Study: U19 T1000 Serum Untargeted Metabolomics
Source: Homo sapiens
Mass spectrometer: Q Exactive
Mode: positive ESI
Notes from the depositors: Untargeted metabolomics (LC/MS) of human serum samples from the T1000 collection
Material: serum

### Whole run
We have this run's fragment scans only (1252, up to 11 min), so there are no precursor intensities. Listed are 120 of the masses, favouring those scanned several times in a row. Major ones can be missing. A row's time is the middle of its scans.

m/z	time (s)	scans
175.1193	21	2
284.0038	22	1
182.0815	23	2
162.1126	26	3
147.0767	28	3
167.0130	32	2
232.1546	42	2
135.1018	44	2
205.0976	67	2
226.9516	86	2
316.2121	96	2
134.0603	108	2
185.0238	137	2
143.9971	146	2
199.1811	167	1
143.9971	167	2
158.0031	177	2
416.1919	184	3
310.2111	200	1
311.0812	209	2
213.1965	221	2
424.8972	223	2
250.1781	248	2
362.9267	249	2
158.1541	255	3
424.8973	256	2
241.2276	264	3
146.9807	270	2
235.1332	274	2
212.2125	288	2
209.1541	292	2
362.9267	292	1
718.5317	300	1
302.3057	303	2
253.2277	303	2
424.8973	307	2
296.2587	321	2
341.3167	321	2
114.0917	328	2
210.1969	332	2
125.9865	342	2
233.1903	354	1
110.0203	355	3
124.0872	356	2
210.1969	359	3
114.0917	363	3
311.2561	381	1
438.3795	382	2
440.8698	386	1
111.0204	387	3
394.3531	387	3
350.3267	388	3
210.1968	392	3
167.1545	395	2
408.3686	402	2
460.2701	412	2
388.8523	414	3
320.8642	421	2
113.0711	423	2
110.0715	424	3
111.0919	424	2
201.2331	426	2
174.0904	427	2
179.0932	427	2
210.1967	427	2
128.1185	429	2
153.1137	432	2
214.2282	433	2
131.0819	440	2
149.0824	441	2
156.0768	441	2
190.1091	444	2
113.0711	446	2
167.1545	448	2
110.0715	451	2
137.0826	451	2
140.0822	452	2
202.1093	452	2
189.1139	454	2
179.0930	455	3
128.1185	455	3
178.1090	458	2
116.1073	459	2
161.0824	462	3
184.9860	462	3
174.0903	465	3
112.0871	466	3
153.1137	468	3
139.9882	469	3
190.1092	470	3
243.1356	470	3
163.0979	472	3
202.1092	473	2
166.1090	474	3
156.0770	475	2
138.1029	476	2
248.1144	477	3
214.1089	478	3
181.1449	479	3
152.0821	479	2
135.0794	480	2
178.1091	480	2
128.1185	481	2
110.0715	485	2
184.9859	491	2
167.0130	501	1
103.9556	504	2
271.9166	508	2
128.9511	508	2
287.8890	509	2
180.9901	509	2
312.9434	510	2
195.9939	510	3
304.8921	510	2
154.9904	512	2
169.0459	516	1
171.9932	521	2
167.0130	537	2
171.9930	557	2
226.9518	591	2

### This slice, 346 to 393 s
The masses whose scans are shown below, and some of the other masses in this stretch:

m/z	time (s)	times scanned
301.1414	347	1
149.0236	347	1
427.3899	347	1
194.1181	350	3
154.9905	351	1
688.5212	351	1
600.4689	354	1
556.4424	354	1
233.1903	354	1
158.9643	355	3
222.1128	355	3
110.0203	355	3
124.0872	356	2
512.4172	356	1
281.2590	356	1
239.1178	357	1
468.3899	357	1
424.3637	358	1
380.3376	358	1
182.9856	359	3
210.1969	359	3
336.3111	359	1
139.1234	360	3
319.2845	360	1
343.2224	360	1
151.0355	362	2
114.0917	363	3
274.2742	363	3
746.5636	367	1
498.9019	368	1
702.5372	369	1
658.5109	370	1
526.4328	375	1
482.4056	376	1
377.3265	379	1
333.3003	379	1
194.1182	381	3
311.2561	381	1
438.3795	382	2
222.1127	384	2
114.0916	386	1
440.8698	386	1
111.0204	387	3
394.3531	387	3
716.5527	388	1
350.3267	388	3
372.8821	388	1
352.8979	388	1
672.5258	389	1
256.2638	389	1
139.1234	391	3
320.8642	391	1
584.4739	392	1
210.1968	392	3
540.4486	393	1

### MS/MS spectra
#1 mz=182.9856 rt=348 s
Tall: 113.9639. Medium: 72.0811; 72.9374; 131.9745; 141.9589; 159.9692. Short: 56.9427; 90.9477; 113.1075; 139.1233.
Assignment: Reads as inorganic or metal-containing ion.

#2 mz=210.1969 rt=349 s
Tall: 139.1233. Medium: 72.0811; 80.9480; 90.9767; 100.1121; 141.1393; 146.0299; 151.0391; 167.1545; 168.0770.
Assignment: Best ion formula, uncertain: C12H24N3+.
Peaks:
- 167.1545 C10H19N2+ (C2H5N lost)
- 141.1393 C8H17N2+ (C4H7N lost)
- 139.1233 C8H15N2+ (C4H9N lost)
- 100.1121 C6H14N+
- 72.0811 C4H10N+

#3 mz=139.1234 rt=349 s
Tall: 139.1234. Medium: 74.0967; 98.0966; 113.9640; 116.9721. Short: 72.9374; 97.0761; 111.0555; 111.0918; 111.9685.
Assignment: Best ion formula, uncertain: C8H15N2+. This spectrum alone may not be enough to confirm it.

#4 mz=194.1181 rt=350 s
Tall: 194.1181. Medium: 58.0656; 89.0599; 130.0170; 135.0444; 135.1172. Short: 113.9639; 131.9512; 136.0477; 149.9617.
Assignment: Best ion formula, uncertain: C11H16NO2+.
Peaks:
- 194.1181 C11H16NO2+ precursor
- 135.1172 C10H15+ (CHNO2 lost)
- 135.0444 C8H7O2+ (C3H9N lost)
- 58.0656 C3H8N+
Chance of each structure for C11H16NO2 [M]+:
- (3-carboxyphenyl)methyl-trimethylazanium, C[N+](C)(C)Cc1cccc(C(=O)O)c1, p=39%
- (4-carboxyphenyl)methyl-trimethylazanium, C[N+](C)(C)Cc1ccc(C(=O)O)cc1, p=5%
- something else, p=56%

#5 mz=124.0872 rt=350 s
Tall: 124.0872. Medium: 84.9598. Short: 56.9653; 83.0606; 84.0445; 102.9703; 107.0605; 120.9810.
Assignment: Best ion formula, uncertain: C6H10N3+. May be an in-source fragment.

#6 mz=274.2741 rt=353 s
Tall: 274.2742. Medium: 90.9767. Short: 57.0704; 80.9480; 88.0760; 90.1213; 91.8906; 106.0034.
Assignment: Best ion formula, uncertain: C16H36NO2+.

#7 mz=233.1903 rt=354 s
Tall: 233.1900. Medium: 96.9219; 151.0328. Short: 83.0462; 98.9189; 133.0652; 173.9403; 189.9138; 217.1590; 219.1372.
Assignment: Best ion formula, uncertain: C16H25O+. This spectrum alone may not be enough to confirm it.

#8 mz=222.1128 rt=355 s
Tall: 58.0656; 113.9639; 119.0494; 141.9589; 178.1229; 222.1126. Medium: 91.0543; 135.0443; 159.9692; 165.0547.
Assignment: Best ion formula, uncertain: C12H16NO3+.
Peaks:
- 222.1126 C12H16NO3+ precursor
- 178.1229 C11H16NO+ (CO2 lost)
- 165.0547 C9H9O3+ (C3H7N lost)
- 135.0443 C8H7O2+ (C4H9NO lost)
- 119.0494 C8H7O+
- 91.0543 C7H7+
- 58.0656 C3H8N+

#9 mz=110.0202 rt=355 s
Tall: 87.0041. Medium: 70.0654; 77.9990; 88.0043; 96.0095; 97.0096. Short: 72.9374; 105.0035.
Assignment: Reads as inorganic or metal-containing ion.

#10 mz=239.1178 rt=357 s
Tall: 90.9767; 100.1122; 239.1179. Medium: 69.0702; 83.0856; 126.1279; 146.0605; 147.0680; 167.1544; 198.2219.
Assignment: Best ion formula, uncertain: C15H15N2O+. This spectrum alone may not be enough to confirm it.

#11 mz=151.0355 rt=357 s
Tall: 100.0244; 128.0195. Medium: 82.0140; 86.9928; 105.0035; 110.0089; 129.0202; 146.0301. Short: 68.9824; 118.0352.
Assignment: Likely magnesium adduct ion: MgC5H7N2O2+.

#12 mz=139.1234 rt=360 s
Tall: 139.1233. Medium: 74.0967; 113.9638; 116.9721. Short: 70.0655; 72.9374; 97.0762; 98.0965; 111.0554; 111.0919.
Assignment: Best ion formula, uncertain: C8H15N2+. This spectrum alone may not be enough to confirm it.

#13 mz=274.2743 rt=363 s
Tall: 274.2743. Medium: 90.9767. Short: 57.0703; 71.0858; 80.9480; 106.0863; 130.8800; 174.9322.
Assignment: The ion is C16H36NO2+.

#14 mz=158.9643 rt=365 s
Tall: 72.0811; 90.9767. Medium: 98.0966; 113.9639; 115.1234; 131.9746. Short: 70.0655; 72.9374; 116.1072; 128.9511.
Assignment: Reads as salt cluster ion. A better scan would help confirm this.

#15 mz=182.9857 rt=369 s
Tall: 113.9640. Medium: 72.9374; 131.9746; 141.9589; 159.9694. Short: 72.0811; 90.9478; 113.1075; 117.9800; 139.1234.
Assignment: Reads as inorganic or metal-containing ion.

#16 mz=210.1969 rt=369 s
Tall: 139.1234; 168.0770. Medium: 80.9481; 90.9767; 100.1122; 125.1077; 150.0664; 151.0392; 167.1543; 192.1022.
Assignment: Best ion formula, uncertain: C12H24N3+.
Peaks:
- 167.1543 C10H19N2+ (C2H5N lost)
- 139.1234 C8H15N2+ (C4H9N lost)
- 125.1077 C7H13N2+ (C5H11N lost)
- 100.1122 C6H14N+

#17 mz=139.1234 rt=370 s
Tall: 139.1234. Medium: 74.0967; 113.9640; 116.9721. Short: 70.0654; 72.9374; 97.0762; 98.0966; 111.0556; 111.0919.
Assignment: Best ion formula, uncertain: C8H15N2+. This spectrum alone may not be enough to confirm it.

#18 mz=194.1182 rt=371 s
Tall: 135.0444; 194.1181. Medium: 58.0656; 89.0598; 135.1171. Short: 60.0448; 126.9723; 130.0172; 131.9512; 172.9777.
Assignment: Best ion formula, uncertain: C11H16NO2+.
Peaks:
- 194.1181 C11H16NO2+ precursor
- 135.1171 C10H15+ (CHNO2 lost)
- 135.0444 C8H7O2+ (C3H9N lost)
- 60.0448 C2H6NO+
- 58.0656 C3H8N+

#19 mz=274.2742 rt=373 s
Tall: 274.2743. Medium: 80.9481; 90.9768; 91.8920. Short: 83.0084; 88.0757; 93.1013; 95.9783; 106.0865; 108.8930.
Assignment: Best ion formula, uncertain: C16H36NO2+.

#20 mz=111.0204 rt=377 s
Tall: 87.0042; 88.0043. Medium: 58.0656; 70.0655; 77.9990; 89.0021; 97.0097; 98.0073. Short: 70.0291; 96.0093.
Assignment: Unknown.

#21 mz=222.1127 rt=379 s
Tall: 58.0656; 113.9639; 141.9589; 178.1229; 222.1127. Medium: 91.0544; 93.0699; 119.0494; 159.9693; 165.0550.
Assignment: Best ion formula, uncertain: C12H16NO3+.
Peaks:
- 222.1127 C12H16NO3+ precursor
- 178.1229 C11H16NO+ (CO2 lost)
- 165.0550 C9H9O3+ (C3H7N lost)
- 119.0494 C8H7O+
- 93.0699 C7H9+
- 91.0544 C7H7+
- 58.0656 C3H8N+

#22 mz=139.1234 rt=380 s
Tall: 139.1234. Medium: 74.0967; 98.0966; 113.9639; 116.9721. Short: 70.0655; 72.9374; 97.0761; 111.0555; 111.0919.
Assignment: Best ion formula, uncertain: C8H15N2+. This spectrum alone may not be enough to confirm it.

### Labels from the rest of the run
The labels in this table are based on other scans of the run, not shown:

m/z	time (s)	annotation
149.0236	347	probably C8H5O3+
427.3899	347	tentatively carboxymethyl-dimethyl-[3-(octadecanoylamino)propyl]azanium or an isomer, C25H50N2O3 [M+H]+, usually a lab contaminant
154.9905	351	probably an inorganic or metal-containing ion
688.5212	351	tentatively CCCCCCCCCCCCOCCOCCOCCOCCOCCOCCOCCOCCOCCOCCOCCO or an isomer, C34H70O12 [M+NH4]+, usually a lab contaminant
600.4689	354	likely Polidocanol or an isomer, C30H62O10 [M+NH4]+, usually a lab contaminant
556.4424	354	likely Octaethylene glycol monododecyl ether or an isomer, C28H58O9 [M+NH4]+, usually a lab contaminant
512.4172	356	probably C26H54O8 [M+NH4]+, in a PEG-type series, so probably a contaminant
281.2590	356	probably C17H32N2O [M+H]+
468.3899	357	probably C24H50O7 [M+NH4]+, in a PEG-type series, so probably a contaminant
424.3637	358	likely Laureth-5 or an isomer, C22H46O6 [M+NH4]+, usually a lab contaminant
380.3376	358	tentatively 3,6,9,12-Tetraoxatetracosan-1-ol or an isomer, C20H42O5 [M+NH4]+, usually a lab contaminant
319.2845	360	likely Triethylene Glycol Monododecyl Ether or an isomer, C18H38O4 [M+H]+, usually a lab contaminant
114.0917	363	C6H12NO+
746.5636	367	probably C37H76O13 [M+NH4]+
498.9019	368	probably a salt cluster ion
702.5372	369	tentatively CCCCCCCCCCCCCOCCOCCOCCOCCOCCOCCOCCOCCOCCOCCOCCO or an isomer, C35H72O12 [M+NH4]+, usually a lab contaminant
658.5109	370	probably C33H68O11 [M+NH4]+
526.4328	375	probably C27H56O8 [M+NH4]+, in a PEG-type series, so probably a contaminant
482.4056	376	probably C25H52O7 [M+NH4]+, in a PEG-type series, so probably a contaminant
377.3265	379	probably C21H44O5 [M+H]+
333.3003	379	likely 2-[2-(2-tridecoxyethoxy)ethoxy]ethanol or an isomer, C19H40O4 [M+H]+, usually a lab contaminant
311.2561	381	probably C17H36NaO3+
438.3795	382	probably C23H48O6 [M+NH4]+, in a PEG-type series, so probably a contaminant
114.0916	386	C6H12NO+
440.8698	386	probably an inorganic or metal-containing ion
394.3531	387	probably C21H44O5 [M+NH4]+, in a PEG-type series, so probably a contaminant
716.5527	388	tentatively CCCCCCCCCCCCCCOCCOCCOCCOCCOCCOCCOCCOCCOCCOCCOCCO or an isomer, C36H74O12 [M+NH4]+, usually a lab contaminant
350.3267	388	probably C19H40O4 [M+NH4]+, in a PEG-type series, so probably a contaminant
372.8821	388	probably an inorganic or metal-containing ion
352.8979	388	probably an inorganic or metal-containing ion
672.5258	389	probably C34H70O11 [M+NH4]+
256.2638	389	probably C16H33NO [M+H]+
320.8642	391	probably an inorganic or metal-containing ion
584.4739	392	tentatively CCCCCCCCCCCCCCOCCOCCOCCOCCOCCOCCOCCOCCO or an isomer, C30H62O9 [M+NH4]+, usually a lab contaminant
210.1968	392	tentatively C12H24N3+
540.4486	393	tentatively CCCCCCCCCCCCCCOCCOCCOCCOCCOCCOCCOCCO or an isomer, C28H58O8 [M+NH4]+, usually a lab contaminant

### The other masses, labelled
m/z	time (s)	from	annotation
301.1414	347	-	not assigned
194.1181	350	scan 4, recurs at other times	tentatively C11H16NO2+ (perhaps background, or a peak's tail)
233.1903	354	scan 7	tentatively C16H25O+
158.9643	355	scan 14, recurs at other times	probably a salt cluster ion (perhaps background, or a peak's tail)
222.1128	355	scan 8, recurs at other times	tentatively C12H16NO3+ (perhaps background, or a peak's tail)
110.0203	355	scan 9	probably an inorganic or metal-containing ion
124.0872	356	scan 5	tentatively C6H10N3+
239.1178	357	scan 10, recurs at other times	tentatively C15H15N2O+ (perhaps background, or a peak's tail)
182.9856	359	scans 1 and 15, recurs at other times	probably an inorganic or metal-containing ion (perhaps background, or a peak's tail)
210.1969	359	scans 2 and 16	tentatively C12H24N3+
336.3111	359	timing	probably [M+NH4]+ of the molecule that gives 319.2845 (likely Triethylene Glycol Monododecyl Ether or an isomer), usually a lab contaminant
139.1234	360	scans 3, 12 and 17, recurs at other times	tentatively C8H15N2+ (perhaps background, or a peak's tail)
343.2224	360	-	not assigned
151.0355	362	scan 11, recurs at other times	probably a magnesium adduct ion (perhaps background, or a peak's tail)
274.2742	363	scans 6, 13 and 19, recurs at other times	tentatively C16H36NO2+ (perhaps background, or a peak's tail)
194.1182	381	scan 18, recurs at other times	tentatively C11H16NO2+ (perhaps background, or a peak's tail)
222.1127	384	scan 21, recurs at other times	tentatively C12H16NO3+ (perhaps background, or a peak's tail)
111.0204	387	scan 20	not assigned
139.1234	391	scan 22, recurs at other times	tentatively C8H15N2+ (perhaps background, or a peak's tail)

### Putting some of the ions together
- At 360 s, 2 masses probably come from one molecule, likely Triethylene Glycol Monododecyl Ether or an isomer (C18H38O4), usually a lab contaminant: 319.2845 [M+H]+ and 336.3111 [M+NH4]+.